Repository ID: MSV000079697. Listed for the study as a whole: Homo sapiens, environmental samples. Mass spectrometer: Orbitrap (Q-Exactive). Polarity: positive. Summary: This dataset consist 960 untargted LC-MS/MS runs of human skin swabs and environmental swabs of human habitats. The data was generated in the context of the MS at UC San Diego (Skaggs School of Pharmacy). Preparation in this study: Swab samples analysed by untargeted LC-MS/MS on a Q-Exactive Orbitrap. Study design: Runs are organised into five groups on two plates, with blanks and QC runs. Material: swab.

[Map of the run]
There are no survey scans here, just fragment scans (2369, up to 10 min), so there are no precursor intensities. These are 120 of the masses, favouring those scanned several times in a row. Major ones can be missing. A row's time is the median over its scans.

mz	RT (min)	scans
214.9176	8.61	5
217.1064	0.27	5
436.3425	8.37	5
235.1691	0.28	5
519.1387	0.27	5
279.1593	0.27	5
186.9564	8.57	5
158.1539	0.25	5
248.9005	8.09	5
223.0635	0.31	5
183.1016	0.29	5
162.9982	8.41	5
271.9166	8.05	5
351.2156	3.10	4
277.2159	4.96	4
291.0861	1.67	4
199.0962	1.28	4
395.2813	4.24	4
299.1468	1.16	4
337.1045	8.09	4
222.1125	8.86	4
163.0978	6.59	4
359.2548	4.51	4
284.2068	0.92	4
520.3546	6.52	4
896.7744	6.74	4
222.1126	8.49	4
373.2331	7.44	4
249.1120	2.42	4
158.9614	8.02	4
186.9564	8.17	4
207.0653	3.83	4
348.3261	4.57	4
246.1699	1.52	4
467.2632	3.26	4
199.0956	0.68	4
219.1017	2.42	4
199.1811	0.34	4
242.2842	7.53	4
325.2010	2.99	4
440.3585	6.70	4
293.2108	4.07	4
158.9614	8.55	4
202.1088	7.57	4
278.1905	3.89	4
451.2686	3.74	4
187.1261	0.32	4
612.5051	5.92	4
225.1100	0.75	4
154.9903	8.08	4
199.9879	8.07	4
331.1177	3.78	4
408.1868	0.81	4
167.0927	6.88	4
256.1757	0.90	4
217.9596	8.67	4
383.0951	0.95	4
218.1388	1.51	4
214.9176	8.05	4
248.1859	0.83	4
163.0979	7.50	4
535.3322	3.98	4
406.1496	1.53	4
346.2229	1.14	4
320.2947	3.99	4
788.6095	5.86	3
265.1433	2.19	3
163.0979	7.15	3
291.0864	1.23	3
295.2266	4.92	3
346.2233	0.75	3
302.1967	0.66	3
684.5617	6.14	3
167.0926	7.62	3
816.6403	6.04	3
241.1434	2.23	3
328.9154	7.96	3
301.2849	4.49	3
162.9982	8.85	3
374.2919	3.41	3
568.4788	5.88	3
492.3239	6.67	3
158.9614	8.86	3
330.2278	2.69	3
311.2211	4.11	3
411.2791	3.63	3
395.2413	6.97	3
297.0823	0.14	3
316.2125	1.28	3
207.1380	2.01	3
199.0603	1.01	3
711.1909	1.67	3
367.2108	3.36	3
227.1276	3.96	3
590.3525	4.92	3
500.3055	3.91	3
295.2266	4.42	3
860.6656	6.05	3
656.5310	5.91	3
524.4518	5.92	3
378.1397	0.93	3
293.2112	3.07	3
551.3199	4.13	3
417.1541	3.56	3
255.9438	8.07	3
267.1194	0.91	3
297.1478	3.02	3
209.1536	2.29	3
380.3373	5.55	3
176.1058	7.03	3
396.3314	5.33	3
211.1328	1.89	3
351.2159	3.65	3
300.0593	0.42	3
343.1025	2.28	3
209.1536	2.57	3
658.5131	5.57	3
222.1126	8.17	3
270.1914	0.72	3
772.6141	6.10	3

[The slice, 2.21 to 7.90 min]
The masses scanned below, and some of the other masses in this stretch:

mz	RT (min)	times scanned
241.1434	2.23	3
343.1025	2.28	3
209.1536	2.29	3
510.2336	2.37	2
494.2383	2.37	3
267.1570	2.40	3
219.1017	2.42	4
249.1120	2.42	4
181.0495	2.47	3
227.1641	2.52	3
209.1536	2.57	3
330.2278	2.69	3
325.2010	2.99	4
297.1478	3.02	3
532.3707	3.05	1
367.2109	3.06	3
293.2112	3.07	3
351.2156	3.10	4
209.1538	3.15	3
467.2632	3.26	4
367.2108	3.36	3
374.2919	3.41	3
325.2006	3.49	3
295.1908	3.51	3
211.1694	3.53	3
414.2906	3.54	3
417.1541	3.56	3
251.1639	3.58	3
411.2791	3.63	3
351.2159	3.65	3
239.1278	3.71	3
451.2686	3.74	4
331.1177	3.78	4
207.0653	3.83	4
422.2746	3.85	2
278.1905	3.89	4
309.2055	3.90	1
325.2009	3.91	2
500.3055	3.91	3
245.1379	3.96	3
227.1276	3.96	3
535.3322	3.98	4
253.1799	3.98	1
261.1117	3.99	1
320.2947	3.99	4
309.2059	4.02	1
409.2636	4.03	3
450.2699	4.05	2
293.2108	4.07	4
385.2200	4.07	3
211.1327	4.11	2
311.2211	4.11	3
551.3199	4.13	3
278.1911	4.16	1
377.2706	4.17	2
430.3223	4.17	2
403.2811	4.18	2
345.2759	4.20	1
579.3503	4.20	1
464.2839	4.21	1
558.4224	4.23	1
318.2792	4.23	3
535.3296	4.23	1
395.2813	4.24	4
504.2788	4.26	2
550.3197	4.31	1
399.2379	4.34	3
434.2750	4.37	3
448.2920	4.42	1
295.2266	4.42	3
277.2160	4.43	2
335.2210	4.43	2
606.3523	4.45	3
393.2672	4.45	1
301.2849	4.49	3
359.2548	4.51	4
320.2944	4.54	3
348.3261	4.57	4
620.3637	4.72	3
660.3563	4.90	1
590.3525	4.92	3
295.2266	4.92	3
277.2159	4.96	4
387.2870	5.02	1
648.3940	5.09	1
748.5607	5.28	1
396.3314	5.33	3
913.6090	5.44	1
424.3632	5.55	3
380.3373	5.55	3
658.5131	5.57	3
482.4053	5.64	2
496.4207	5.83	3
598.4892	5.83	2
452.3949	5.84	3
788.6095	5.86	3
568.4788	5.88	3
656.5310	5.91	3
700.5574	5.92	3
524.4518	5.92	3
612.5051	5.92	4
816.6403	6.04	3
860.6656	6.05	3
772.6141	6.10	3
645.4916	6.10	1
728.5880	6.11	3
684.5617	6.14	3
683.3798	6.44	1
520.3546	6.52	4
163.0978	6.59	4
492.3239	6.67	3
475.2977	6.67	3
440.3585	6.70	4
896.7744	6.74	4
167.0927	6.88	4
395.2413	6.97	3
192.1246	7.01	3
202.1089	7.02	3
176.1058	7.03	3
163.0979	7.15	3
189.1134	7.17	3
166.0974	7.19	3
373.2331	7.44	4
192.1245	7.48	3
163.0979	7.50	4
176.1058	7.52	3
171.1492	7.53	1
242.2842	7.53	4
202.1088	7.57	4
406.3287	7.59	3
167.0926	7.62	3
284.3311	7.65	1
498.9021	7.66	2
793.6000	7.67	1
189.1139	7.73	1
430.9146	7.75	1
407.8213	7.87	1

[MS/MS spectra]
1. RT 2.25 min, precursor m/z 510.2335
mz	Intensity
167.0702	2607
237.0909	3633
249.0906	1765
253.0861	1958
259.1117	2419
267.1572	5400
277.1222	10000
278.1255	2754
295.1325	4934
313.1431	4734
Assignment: C25H36NO10+; most likely C25H32O10 as [M+NH4]+. No structure assigned. (p = 0.97).
Peak formulas, by exact mass: m/z 313.1431 C19H21O4+; m/z 277.1222 C19H17O2+; m/z 259.1117 C19H15O+; m/z 253.0861 C16H13O3+; m/z 249.0906 C17H13O2+; m/z 237.0909 C16H13O2+; m/z 167.0702 C9H11O3+

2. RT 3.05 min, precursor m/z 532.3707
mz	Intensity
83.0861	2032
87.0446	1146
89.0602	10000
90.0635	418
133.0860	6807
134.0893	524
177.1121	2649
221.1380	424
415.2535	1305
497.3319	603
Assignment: Best ion formula, uncertain: C24H54NO11+. (p = 0.80). Likely class: Organooxygen compounds.
Peak formulas, by exact mass: m/z 497.3319 C24H49O10+; m/z 415.2535 C18H39O10+; m/z 221.1380 C10H21O5+; m/z 177.1121 C8H17O4+; m/z 133.0860 C6H13O3+; m/z 89.0602 C4H9O2+; m/z 87.0446 C4H7O2+; m/z 83.0861 C6H11+

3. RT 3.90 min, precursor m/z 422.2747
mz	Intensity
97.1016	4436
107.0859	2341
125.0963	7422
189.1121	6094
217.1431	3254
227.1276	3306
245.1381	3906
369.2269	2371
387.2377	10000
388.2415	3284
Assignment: C20H40NO8+; most likely C20H36O8 as [M+NH4]+. No structure assigned. (p = 0.98).
Peak formulas, by exact mass: m/z 387.2377 C20H35O7+; m/z 369.2269 C20H33O6+; m/z 245.1381 C12H21O5+; m/z 227.1276 C12H19O4+; m/z 217.1431 C11H21O4+; m/z 189.1121 C9H17O4+; m/z 107.0859 C8H11+; m/z 97.1016 C7H13+

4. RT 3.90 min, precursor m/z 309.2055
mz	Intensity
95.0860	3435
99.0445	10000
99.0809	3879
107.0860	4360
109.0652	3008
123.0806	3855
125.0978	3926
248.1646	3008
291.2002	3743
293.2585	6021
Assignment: The ion is C18H29O4+. (p = 1.00).
Peak formulas, by exact mass: m/z 109.0652 C7H9O+; m/z 107.0860 C8H11+; m/z 99.0809 C6H11O+; m/z 99.0445 C5H7O2+; m/z 95.0860 C7H11+

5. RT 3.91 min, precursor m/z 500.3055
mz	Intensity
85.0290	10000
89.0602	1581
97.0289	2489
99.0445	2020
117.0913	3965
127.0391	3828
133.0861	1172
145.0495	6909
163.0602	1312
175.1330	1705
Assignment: C22H46NO11+; most likely C22H42O11 as [M+NH4]+. No structure assigned. (p = 0.95).
Peak formulas, by exact mass: m/z 175.1330 C9H19O3+; m/z 163.0602 C6H11O5+; m/z 145.0495 C6H9O4+; m/z 133.0861 C6H13O3+; m/z 127.0391 C6H7O3+; m/z 117.0913 C6H13O2+; m/z 99.0445 C5H7O2+; m/z 97.0289 C5H5O2+; m/z 89.0602 C4H9O2+; m/z 85.0290 C4H5O2+

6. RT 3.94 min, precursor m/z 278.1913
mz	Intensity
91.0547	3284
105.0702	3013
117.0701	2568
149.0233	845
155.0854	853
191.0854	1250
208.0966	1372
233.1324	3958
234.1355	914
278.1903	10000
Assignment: The ion is C20H24N+. (p = 1.00). Likely class: Dibenzocycloheptenes.
Peak formulas, by exact mass: m/z 278.1903 C20H24N+ (precursor); m/z 233.1324 C18H17+; m/z 191.0854 C15H11+; m/z 155.0854 C12H11+; m/z 117.0701 C9H9+; m/z 105.0702 C8H9+; m/z 91.0547 C7H7+

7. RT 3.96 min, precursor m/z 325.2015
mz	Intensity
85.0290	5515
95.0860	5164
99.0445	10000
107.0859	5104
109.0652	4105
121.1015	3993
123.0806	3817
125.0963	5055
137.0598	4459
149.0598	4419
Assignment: C18H29O5+; most likely C18H28O5 as [M+H]+. No structure assigned. (p = 0.88).
Peak formulas, by exact mass: m/z 149.0598 C9H9O2+; m/z 137.0598 C8H9O2+; m/z 121.1015 C9H13+; m/z 109.0652 C7H9O+; m/z 107.0859 C8H11+; m/z 99.0445 C5H7O2+; m/z 95.0860 C7H11+; m/z 85.0290 C4H5O2+
Candidates for C18H28O5 [M+H]+, with the chance of each: 0.09 Hymeglusin, CC(=CC(=O)O)C=C(C)CC(C)CCCCC1OC(=O)C1CO; 0.05 CC12CC3OCCCC3OC1CC1OC3CCCOC3CC1O2; 0.86 not listed

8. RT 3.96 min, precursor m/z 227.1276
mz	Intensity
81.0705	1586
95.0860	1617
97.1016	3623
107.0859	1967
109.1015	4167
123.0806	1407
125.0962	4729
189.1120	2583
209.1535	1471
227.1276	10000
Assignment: The ion is C12H19O4+. May be an in-source fragment. (p = 0.99).
Peak formulas, by exact mass: m/z 227.1276 C12H19O4+ (precursor); m/z 189.1120 C9H17O4+; m/z 109.1015 C8H13+; m/z 107.0859 C8H11+; m/z 97.1016 C7H13+; m/z 95.0860 C7H11+; m/z 81.0705 C6H9+

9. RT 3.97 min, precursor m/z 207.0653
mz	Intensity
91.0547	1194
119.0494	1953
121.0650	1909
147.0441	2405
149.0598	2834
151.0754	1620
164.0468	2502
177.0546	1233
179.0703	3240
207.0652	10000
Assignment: The ion is C11H11O4+. (p = 1.00).
Peak formulas, by exact mass: m/z 207.0652 C11H11O4+ (precursor); m/z 179.0703 C10H11O3+; m/z 177.0546 C10H9O3+; m/z 164.0468 C9H8O3+•; m/z 151.0754 C9H11O2+; m/z 149.0598 C9H9O2+; m/z 147.0441 C9H7O2+; m/z 121.0650 C8H9O+; m/z 119.0494 C8H7O+; m/z 91.0547 C7H7+

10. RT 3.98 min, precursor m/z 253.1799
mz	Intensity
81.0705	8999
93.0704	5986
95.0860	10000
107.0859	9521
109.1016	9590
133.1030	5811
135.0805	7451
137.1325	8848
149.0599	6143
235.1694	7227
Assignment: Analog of b-Caryophyllene oxide (C=C1CCC2OC2(C)CCC2C1CC2(C)C); mass difference +31.9898, +O2. 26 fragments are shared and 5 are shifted. Formula C15H24O3, [M+H]+. The formula is firmer than the structure.
Peak formulas, by exact mass: m/z 235.1694 C15H23O2+; m/z 137.1325 C10H17+; m/z 109.1016 C8H13+; m/z 107.0859 C8H11+; m/z 95.0860 C7H11+; m/z 93.0704 C7H9+; m/z 81.0705 C6H9+

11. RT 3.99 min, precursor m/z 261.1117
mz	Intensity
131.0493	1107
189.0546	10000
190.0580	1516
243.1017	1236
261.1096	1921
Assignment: The ion is C15H17O4+. (p = 1.00). Likely class: Coumarins and derivatives.
Peak formulas, by exact mass: m/z 261.1096 C15H17O4+ (precursor); m/z 243.1017 C15H15O3+; m/z 189.0546 C11H9O3+; m/z 131.0493 C9H7O+

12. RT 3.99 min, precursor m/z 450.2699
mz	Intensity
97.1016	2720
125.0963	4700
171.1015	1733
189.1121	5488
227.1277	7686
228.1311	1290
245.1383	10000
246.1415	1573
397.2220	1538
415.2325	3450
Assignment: Best ion formula, uncertain: C21H40NO9+.
Peak formulas, by exact mass: m/z 415.2325 C21H35O8+; m/z 397.2220 C21H33O7+; m/z 245.1383 C12H21O5+; m/z 227.1277 C12H19O4+; m/z 189.1121 C9H17O4+; m/z 171.1015 C9H15O3+; m/z 97.1016 C7H13+

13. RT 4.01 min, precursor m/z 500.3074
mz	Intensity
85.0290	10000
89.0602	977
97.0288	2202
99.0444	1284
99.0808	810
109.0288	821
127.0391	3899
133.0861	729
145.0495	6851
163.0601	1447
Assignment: C22H46NO11+; most likely C22H42O11 as [M+NH4]+. No structure assigned. (p = 0.96).
Peak formulas, by exact mass: m/z 163.0601 C6H11O5+; m/z 145.0495 C6H9O4+; m/z 133.0861 C6H13O3+; m/z 127.0391 C6H7O3+; m/z 109.0288 C6H5O2+; m/z 99.0808 C6H11O+; m/z 99.0444 C5H7O2+; m/z 97.0288 C5H5O2+; m/z 89.0602 C4H9O2+; m/z 85.0290 C4H5O2+

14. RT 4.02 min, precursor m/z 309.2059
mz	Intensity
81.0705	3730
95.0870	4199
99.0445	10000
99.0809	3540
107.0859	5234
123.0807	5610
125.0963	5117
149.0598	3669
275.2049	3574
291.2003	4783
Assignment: The ion is C18H29O4+. (p = 1.00).
Peak formulas, by exact mass: m/z 149.0598 C9H9O2+; m/z 107.0859 C8H11+; m/z 99.0809 C6H11O+; m/z 99.0445 C5H7O2+; m/z 81.0705 C6H9+

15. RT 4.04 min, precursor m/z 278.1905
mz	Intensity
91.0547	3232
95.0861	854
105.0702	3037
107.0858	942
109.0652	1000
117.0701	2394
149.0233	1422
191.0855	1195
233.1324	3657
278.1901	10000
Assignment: The ion is C20H24N+. (p = 1.00). Likely class: Dibenzocycloheptenes.
Peak formulas, by exact mass: m/z 278.1901 C20H24N+ (precursor); m/z 233.1324 C18H17+; m/z 191.0855 C15H11+; m/z 117.0701 C9H9+; m/z 107.0858 C8H11+; m/z 105.0702 C8H9+; m/z 95.0861 C7H11+; m/z 91.0547 C7H7+

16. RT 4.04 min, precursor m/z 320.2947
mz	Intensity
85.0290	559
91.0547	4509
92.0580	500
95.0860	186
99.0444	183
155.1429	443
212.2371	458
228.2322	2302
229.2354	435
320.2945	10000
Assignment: C21H38NO+; most likely C21H38NO as [M]+. No structure assigned. (p = 0.82). Likely class: Benzene and substituted derivatives.
Peak formulas, by exact mass: m/z 320.2945 C21H38NO+ (precursor); m/z 228.2322 C14H30NO+; m/z 212.2371 C14H30N+; m/z 155.1429 C10H19O+; m/z 95.0860 C7H11+; m/z 91.0547 C7H7+
Candidates for C21H38NO [M]+, with the chance of each: 0.09 benzyl-(2-hydroxydodecyl)-dimethylazanium, CCCCCCCCCCC(O)C[N+](C)(C)Cc1ccccc1; 0.05 benzyl-(12-hydroxydodecyl)-dimethylazanium, C[N+](C)(CCCCCCCCCCCCO)Cc1ccccc1; 0.86 not listed

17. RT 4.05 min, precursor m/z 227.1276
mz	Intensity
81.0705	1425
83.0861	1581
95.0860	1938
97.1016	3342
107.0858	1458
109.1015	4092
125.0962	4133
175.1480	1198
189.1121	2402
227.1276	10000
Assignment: The ion is C12H19O4+. May be an in-source fragment. (p = 0.99).
Peak formulas, by exact mass: m/z 227.1276 C12H19O4+ (precursor); m/z 189.1121 C9H17O4+; m/z 109.1015 C8H13+; m/z 107.0858 C8H11+; m/z 97.1016 C7H13+; m/z 95.0860 C7H11+; m/z 83.0861 C6H11+; m/z 81.0705 C6H9+

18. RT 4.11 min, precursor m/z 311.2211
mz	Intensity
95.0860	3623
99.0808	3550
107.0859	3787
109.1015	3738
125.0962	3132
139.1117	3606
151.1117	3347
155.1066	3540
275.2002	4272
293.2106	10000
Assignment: The ion is C18H31O4+. (p = 1.00).
Peak formulas, by exact mass: m/z 293.2106 C18H29O3+; m/z 275.2002 C18H27O2+; m/z 155.1066 C9H15O2+; m/z 151.1117 C10H15O+; m/z 139.1117 C9H15O+; m/z 109.1015 C8H13+; m/z 107.0859 C8H11+; m/z 99.0808 C6H11O+; m/z 95.0860 C7H11+

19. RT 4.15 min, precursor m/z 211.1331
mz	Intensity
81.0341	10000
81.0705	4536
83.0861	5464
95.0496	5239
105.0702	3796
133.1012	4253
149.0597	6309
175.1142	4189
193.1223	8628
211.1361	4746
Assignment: The ion is C12H19O3+. (p = 1.00).
Peak formulas, by exact mass: m/z 193.1223 C12H17O2+; m/z 149.0597 C9H9O2+; m/z 133.1012 C10H13+; m/z 105.0702 C8H9+; m/z 95.0496 C6H7O+; m/z 83.0861 C6H11+; m/z 81.0705 C6H9+; m/z 81.0341 C5H5O+

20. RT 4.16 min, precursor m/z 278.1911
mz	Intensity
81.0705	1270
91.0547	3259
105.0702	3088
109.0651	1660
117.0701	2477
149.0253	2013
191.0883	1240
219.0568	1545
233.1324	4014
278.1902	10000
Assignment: The ion is C20H24N+. (p = 0.92).
Peak formulas, by exact mass: m/z 278.1902 C20H24N+ (precursor); m/z 233.1324 C18H17+; m/z 117.0701 C9H9+; m/z 105.0702 C8H9+; m/z 91.0547 C7H7+; m/z 81.0705 C6H9+

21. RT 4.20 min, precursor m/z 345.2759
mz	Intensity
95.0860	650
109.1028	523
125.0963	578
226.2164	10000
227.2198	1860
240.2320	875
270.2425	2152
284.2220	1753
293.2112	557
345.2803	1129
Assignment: Tentatively CCCCCCCCCCCC(=O)NCCN(CCO)CC(=O)O or a related isomer (C18H36N2O4, [M+H]+). (p = 0.58). Likely class: Carboxylic acids and derivatives. This scan alone may not settle the call.
Peak formulas, by exact mass: m/z 284.2220 C16H30NO3+; m/z 270.2425 C16H32NO2+; m/z 240.2320 C15H30NO+; m/z 226.2164 C14H28NO+; m/z 95.0860 C7H11+

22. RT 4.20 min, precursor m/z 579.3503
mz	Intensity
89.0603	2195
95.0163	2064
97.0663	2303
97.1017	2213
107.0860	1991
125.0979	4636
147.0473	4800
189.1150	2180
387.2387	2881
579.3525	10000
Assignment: Best ion formula, uncertain: C32H51O9+. This scan alone may not settle the call. (p = 0.78).
Peak formulas, by exact mass: m/z 579.3525 C32H51O9+ (precursor); m/z 387.2387 C20H35O7+; m/z 107.0860 C8H11+; m/z 97.1017 C7H13+

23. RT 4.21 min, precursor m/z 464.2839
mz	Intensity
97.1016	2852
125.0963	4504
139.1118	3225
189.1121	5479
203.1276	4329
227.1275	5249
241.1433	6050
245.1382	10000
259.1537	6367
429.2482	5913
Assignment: Best ion formula, uncertain: C22H42NO9+.
Peak formulas, by exact mass: m/z 429.2482 C22H37O8+; m/z 259.1537 C13H23O5+; m/z 245.1382 C12H21O5+; m/z 241.1433 C13H21O4+; m/z 227.1275 C12H19O4+; m/z 203.1276 C10H19O4+; m/z 189.1121 C9H17O4+; m/z 139.1118 C9H15O+; m/z 97.1016 C7H13+

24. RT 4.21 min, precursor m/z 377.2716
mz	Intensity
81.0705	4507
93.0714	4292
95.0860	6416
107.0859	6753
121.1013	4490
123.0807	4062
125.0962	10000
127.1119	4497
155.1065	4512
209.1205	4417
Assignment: Level 4: C20H41O4S+.
Peak formulas, by exact mass: m/z 209.1205 C9H21O3S+; m/z 155.1065 C9H15O2+; m/z 127.1119 C8H15O+; m/z 121.1013 C9H13+; m/z 107.0859 C8H11+; m/z 95.0860 C7H11+; m/z 81.0705 C6H9+

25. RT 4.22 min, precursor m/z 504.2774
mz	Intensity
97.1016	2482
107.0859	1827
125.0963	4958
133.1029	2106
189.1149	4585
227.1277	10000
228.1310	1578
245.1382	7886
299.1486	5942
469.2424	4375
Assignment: Mass differences fit H2O + NH3 to 469.2424. Fragments with one fitting formula: 107.0859 C8H11+, 97.1016 C7H13+. No formula scored well. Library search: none.

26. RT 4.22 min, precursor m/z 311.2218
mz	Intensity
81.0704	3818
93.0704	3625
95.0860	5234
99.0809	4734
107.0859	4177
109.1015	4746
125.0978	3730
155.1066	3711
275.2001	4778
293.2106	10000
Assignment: The ion is C18H31O4+. (p = 1.00).
Peak formulas, by exact mass: m/z 293.2106 C18H29O3+; m/z 275.2001 C18H27O2+; m/z 155.1066 C9H15O2+; m/z 109.1015 C8H13+; m/z 107.0859 C8H11+; m/z 99.0809 C6H11O+; m/z 95.0860 C7H11+; m/z 93.0704 C7H9+; m/z 81.0704 C6H9+

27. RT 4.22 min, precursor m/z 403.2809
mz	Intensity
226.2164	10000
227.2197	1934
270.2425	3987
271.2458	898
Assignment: Best ion formula, uncertain: C20H39N2O6+. (p = 0.67).
Peak formulas, by exact mass: m/z 270.2425 C16H32NO2+; m/z 226.2164 C14H28NO+
Candidates for C20H38N2O6 [M+H]+, with the chance of each: 0.28 CCCCCCCCCCCC(=O)N(CCO)CCN(CC(=O)O)CC(=O)O; 0.10 CCCCCCCCCCCC(=O)NCCN(CCOCC(=O)O)CC(=O)O; 0.62 not listed

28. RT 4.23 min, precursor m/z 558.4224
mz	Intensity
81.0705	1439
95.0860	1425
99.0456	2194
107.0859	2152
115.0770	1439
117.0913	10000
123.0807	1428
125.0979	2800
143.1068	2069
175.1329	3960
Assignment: Likely PPG (9), CC(O)COC(C)COC(C)COC(C)COC(C)COC(C)COC(C)COC(C)COC(C)CO (C27H56O10, [M+NH4]+). (p = 0.80).
Peak formulas, by exact mass: m/z 175.1329 C9H19O3+; m/z 143.1068 C8H15O2+; m/z 117.0913 C6H13O2+; m/z 107.0859 C8H11+; m/z 95.0860 C7H11+; m/z 81.0705 C6H9+
Candidates for C27H56O10 [M+NH4]+, with the chance of each: 0.80 PPG (9), CC(O)COC(C)COC(C)COC(C)COC(C)COC(C)COC(C)COC(C)COC(C)CO; 0.20 not listed

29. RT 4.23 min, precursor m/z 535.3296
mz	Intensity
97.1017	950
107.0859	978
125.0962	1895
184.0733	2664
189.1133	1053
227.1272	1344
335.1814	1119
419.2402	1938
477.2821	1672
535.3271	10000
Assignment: Fragments with one fitting formula: 107.0859 C8H11+, 97.1017 C7H13+. No formula scored well. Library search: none.

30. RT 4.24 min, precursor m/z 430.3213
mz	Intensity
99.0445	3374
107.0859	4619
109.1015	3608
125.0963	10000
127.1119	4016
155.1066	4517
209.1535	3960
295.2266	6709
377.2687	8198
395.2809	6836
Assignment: Fragments with one fitting formula: 127.1119 C8H15O+, 109.1015 C8H13+, 107.0859 C8H11+, 99.0445 C5H7O2+. No formula scored well. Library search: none.

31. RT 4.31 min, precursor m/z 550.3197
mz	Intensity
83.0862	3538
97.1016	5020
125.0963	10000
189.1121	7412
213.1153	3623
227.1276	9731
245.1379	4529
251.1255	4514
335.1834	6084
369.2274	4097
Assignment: The ion is C24H49NNaO11+. This ion alone may not settle the call. (p = 0.95).
Peak formulas, by exact mass: m/z 245.1379 C12H21O5+; m/z 227.1276 C12H19O4+; m/z 213.1153 C14H15NO+•; m/z 189.1121 C9H17O4+; m/z 97.1016 C7H13+; m/z 83.0862 C6H11+

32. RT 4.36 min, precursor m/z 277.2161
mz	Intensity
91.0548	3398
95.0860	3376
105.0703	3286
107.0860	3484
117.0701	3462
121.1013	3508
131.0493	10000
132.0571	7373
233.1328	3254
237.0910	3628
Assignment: The ion is C18H29O2+. (p = 1.00).
Peak formulas, by exact mass: m/z 132.0571 C9H8O+•; m/z 131.0493 C9H7O+; m/z 121.1013 C9H13+; m/z 117.0701 C9H9+; m/z 107.0860 C8H11+; m/z 105.0703 C8H9+; m/z 95.0860 C7H11+; m/z 91.0548 C7H7+

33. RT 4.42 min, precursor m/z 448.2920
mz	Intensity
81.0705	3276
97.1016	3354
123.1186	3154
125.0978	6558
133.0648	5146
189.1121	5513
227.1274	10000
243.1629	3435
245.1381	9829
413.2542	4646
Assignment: The ion is C22H42NO8+. (p = 0.99).
Peak formulas, by exact mass: m/z 413.2542 C22H37O7+; m/z 245.1381 C12H21O5+; m/z 243.1629 C16H21NO+•; m/z 227.1274 C12H19O4+; m/z 189.1121 C9H17O4+; m/z 133.0648 C9H9O+; m/z 97.1016 C7H13+; m/z 81.0705 C6H9+

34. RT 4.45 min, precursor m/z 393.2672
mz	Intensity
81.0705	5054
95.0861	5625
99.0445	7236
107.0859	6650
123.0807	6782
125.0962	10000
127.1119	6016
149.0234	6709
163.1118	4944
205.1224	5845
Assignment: Level 4: C20H41O5S+.
Peak formulas, by exact mass: m/z 205.1224 C13H17O2+; m/z 163.1118 C11H15O+; m/z 127.1119 C8H15O+; m/z 107.0859 C8H11+; m/z 99.0445 C5H7O2+; m/z 95.0861 C7H11+; m/z 81.0705 C6H9+

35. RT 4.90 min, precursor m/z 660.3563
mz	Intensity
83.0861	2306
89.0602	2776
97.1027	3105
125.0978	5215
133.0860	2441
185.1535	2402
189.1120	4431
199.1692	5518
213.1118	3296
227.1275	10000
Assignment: The ion is C30H55NNaO13+. This ion alone may not settle the call. (p = 0.92).
Peak formulas, by exact mass: m/z 227.1275 C12H19O4+; m/z 213.1118 C11H17O4+; m/z 199.1692 C12H23O2+; m/z 189.1120 C9H17O4+; m/z 185.1535 C11H21O2+; m/z 133.0860 C6H13O3+; m/z 89.0602 C4H9O2+; m/z 83.0861 C6H11+

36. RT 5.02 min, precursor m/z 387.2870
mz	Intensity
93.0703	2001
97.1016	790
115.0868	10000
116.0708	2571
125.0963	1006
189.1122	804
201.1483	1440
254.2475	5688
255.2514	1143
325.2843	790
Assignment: C20H39N2O5+; most likely C20H38N2O5 as [M+H]+. No structure assigned. (p = 0.97).
Peak formulas, by exact mass: m/z 325.2843 C19H37N2O2+; m/z 254.2475 C16H32NO+; m/z 201.1483 C11H21O3+; m/z 189.1122 C9H17O4+; m/z 116.0708 C5H10NO2+; m/z 115.0868 C5H11N2O+; m/z 97.1016 C7H13+; m/z 93.0703 C7H9+
Candidates for C20H38N2O5 [M+H]+, with the chance of each: 0.10 NCCCC(NC(=O)CCCCCCCCCCCCCC(=O)O)C(=O)O (in silico); 0.06 2-(16-aminohexadecanoylamino)butanedioic acid, NCCCCCCCCCCCCCCCC(=O)NC(CC(=O)O)C(=O)O; 0.84 not listed

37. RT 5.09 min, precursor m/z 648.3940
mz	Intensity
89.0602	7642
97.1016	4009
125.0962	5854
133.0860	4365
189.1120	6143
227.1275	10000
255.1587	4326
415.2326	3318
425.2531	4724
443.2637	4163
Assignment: The ion is C32H58NO12+. (p = 0.97). Likely class: Glycerolipids.
Peak formulas, by exact mass: m/z 443.2637 C23H39O8+; m/z 425.2531 C23H37O7+; m/z 415.2326 C21H35O8+; m/z 255.1587 C14H23O4+; m/z 227.1275 C12H19O4+; m/z 189.1120 C9H17O4+; m/z 133.0860 C6H13O3+; m/z 97.1016 C7H13+; m/z 89.0602 C4H9O2+

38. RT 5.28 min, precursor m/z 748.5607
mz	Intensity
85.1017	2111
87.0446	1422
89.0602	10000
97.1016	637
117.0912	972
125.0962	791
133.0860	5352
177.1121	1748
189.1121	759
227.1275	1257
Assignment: Fragments with one fitting formula: 117.0912 C6H13O2+, 97.1016 C7H13+, 89.0602 C4H9O2+, 87.0446 C4H7O2+, 85.1017 C6H13+. Commonly read as 89.0602 (polyethylene glycol unit), though other structures fit. Tentative formulas, best first: C40H78NO11+ 0.15. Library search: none.

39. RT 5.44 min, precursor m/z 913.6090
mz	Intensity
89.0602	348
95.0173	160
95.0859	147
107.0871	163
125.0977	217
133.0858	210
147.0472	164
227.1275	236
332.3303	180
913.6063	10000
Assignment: The ion is C44H90NaO17+. This ion alone may not settle the call.

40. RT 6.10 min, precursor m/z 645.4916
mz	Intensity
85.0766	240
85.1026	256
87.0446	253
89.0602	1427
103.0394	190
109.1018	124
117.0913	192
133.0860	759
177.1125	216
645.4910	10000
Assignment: C34H70NaO9+; most likely C34H70O9 as [M+Na]+. No structure assigned. (p = 0.92). Likely class: Organooxygen compounds. This ion alone may not settle the call.
Peak formulas, by exact mass: m/z 645.4910 C34H70NaO9+ (precursor); m/z 117.0913 C6H13O2+; m/z 109.1018 C8H13+; m/z 103.0394 C4H7O3+; m/z 87.0446 C4H7O2+

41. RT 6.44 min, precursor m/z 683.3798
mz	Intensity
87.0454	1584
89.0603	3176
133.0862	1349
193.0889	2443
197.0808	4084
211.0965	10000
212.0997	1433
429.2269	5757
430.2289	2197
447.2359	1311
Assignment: Fragments with one fitting formula: 133.0862 C6H13O3+, 89.0603 C4H9O2+. Commonly read as 89.0603 (polyethylene glycol unit), though other structures fit. No formula scored well. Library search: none.

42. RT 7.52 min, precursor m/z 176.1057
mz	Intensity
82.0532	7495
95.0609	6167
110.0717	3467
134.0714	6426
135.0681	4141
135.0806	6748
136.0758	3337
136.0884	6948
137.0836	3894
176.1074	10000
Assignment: Fragments with one fitting formula: 134.0714 C7H8N3+. No formula scored well. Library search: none.

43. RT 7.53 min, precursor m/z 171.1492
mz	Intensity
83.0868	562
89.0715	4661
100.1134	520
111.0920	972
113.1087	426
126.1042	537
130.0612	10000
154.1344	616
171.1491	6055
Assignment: Best ion formula, uncertain: C9H19N2O+.

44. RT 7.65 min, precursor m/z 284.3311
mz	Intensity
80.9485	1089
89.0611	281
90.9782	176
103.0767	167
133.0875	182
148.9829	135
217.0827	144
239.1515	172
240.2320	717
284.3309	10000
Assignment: The ion is C19H42N+. This scan alone may not settle the call.

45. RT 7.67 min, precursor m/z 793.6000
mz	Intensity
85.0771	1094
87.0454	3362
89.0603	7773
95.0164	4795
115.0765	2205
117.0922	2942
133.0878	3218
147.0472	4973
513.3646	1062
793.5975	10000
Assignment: Best ion formula, uncertain: C48H82NaO7+. This ion alone may not settle the call.

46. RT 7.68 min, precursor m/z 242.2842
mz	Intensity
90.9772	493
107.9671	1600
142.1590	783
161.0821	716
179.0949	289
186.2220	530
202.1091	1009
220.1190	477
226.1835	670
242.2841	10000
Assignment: The ion is C16H36N+.

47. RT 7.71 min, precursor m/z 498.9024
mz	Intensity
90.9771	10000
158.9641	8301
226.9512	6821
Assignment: Reads as salt cluster ion. (p = 0.96)

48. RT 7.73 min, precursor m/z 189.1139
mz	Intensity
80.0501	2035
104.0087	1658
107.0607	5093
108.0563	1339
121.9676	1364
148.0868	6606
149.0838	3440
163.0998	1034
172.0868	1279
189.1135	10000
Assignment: Best ion formula, uncertain: C10H13N4+. (p = 0.88).
Peak formulas, by exact mass: m/z 189.1135 C10H13N4+ (precursor); m/z 172.0868 C10H10N3+; m/z 148.0868 C8H10N3+; m/z 108.0563 C5H6N3+; m/z 107.0607 C6H7N2+; m/z 80.0501 C5H6N+

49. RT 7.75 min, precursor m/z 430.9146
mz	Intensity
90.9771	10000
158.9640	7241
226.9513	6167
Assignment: Reads as salt cluster ion. (p = 0.84)

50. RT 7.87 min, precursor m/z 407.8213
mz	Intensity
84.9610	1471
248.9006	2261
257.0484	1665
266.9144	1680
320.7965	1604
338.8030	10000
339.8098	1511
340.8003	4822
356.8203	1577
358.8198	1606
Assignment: Reads as inorganic or metal-containing ion. (p = 0.80)

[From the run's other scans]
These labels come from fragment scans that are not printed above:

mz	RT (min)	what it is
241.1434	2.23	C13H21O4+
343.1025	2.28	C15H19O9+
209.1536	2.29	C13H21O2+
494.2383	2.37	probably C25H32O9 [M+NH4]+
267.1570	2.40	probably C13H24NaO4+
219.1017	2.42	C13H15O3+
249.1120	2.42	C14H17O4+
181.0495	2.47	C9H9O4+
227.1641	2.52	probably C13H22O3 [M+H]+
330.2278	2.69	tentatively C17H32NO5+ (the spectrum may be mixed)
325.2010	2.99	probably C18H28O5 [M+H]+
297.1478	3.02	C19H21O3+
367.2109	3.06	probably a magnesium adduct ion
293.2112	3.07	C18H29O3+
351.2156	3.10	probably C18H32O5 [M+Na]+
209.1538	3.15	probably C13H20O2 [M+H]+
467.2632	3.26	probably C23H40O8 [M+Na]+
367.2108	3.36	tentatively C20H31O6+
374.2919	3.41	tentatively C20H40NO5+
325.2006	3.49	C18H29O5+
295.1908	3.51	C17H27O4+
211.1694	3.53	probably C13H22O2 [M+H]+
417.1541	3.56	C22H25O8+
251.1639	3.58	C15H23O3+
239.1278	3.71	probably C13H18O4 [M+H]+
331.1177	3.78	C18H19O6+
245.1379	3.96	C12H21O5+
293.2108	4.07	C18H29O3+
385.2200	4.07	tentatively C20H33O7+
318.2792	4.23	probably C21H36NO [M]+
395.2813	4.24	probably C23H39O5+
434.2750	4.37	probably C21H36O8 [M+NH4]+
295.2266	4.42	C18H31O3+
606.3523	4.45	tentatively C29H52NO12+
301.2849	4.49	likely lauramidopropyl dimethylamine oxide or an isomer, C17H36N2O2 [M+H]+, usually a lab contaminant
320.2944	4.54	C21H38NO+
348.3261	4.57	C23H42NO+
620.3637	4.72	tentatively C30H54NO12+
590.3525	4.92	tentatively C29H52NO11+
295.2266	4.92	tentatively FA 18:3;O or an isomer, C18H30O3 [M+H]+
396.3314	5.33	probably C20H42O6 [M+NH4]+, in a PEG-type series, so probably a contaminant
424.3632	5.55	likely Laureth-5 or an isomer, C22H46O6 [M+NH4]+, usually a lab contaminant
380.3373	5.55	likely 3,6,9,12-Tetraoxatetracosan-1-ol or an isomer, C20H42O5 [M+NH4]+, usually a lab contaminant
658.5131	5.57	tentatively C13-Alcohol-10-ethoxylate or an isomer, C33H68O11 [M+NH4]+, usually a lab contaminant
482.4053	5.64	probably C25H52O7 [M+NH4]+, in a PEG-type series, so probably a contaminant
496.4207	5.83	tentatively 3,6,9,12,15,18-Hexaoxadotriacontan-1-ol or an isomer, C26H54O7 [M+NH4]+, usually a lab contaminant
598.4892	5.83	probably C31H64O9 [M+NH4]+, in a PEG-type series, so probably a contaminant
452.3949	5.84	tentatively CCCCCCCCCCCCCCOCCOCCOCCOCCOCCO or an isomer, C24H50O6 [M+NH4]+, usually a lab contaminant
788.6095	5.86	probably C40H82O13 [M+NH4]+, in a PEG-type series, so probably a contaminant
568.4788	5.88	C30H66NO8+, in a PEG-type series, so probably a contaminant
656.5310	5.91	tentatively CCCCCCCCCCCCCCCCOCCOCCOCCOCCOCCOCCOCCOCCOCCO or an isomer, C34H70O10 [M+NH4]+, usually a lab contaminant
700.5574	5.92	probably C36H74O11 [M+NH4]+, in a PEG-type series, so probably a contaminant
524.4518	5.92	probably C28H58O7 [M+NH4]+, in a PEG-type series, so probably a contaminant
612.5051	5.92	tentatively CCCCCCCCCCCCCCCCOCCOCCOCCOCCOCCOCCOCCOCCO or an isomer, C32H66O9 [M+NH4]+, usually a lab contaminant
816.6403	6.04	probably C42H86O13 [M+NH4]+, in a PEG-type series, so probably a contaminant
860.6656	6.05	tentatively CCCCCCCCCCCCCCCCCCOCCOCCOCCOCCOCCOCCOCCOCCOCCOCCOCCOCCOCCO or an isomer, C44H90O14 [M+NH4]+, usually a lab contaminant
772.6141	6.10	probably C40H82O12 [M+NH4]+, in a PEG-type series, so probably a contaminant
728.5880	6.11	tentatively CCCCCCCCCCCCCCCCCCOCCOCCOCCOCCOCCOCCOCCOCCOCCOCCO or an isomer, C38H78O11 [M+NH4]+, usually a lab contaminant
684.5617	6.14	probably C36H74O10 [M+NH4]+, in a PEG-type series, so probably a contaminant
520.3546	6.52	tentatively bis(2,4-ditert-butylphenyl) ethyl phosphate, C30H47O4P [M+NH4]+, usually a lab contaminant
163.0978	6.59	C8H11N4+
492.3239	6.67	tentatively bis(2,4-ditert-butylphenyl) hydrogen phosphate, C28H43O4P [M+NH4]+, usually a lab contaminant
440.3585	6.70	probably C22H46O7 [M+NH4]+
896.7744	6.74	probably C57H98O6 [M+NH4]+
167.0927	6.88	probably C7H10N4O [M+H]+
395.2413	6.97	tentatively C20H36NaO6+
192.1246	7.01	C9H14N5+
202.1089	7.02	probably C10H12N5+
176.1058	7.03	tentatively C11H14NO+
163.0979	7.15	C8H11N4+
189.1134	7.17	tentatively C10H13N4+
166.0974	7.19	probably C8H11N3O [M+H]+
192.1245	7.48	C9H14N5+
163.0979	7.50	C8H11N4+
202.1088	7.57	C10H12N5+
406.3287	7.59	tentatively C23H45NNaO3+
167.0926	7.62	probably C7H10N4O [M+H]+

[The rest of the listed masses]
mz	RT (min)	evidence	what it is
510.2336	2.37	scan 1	probably C25H32O10 [M+NH4]+
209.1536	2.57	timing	probably [M+H-H2O]+ of the molecule that gives 227.1641 (C13H22O3)
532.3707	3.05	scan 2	tentatively C24H54NO11+, in a PEG-type series, so probably a contaminant
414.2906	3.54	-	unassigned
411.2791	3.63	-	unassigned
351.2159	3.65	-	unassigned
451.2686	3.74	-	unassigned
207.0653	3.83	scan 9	C11H11O4+
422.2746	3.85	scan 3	probably C20H36O8 [M+NH4]+
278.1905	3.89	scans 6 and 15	C20H24N+
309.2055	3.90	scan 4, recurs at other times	C18H29O4+ (perhaps background, or a peak's tail)
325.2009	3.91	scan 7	probably C18H28O5 [M+H]+
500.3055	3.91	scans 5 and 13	probably C22H42O11 [M+NH4]+
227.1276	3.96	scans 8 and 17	C12H19O4+
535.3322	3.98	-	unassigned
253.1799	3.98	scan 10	probably C15H24O3 [M+H]+
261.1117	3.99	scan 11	C15H17O4+
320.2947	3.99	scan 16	probably C21H38NO [M]+
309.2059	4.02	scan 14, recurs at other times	C18H29O4+ (perhaps background, or a peak's tail)
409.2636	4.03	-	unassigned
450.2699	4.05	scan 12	tentatively C21H40NO9+
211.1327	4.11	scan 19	C12H19O3+
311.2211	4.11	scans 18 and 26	C18H31O4+
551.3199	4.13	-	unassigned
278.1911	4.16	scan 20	C20H24N+
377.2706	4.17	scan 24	C20H41O4S+
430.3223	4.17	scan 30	unassigned
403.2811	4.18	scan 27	tentatively C20H39N2O6+
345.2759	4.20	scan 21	tentatively CCCCCCCCCCCC(=O)NCCN(CCO)CC(=O)O or an isomer, C18H36N2O4 [M+H]+, usually a lab contaminant
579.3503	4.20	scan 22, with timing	tentatively C32H51O9+, though it may just be [M+K]+ of the molecule that gives 558.4224 (likely PPG (9)), usually a lab contaminant
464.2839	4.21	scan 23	tentatively C22H42NO9+
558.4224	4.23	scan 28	likely PPG (9), C27H56O10 [M+NH4]+, usually a lab contaminant
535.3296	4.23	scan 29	unassigned
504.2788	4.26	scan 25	unassigned
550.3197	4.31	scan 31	probably C24H49NNaO11+
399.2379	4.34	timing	probably [M+H-H2O]+ of the molecule that gives 434.2750 (C21H36O8)
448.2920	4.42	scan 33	C22H42NO8+
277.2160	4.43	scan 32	C18H29O2+
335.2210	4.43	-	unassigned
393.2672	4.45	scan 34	C20H41O5S+
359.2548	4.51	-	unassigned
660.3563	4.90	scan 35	probably C30H55NNaO13+
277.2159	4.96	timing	probably [M+H-H2O]+ of the molecule that gives 295.2266 (tentatively FA 18:3;O or an isomer)
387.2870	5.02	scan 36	probably C20H38N2O5 [M+H]+
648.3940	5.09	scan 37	C32H58NO12+
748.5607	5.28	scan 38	unassigned
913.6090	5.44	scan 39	probably C44H90NaO17+
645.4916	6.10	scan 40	probably C34H70O9 [M+Na]+
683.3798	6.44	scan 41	unassigned
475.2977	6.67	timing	probably [M+H]+ of the molecule that gives 492.3239 (C28H43O4P), usually a lab contaminant
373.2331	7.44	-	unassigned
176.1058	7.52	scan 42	unassigned
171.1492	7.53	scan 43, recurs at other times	tentatively C9H19N2O+ (perhaps background, or a peak's tail)
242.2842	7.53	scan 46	probably C16H36N+
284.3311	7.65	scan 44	probably C19H42N+
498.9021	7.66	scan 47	probably a salt cluster ion
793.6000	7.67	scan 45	tentatively C48H82NaO7+
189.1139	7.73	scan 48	tentatively C10H13N4+
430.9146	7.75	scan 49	probably a salt cluster ion
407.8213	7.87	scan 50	probably an inorganic or metal-containing ion

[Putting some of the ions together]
- At 2.52 min, 2 masses probably come from one molecule, C13H22O3: 227.1641 [M+H]+ and 209.1536 [M+H-H2O]+.
- At 4.37 min, 2 masses probably come from one molecule, C21H36O8: 434.2750 [M+NH4]+ and 399.2379 [M+H-H2O]+.
- At 4.92 min, 2 masses probably come from one molecule, tentatively FA 18:3;O or an isomer (C18H30O3): 295.2266 [M+H]+ and 277.2159 [M+H-H2O]+.
- At 6.67 min, 2 masses probably come from one molecule, tentatively bis(2,4-ditert-butylphenyl) hydrogen phosphate (C28H43O4P), usually a lab contaminant: 492.3239 [M+NH4]+ and 475.2977 [M+H]+.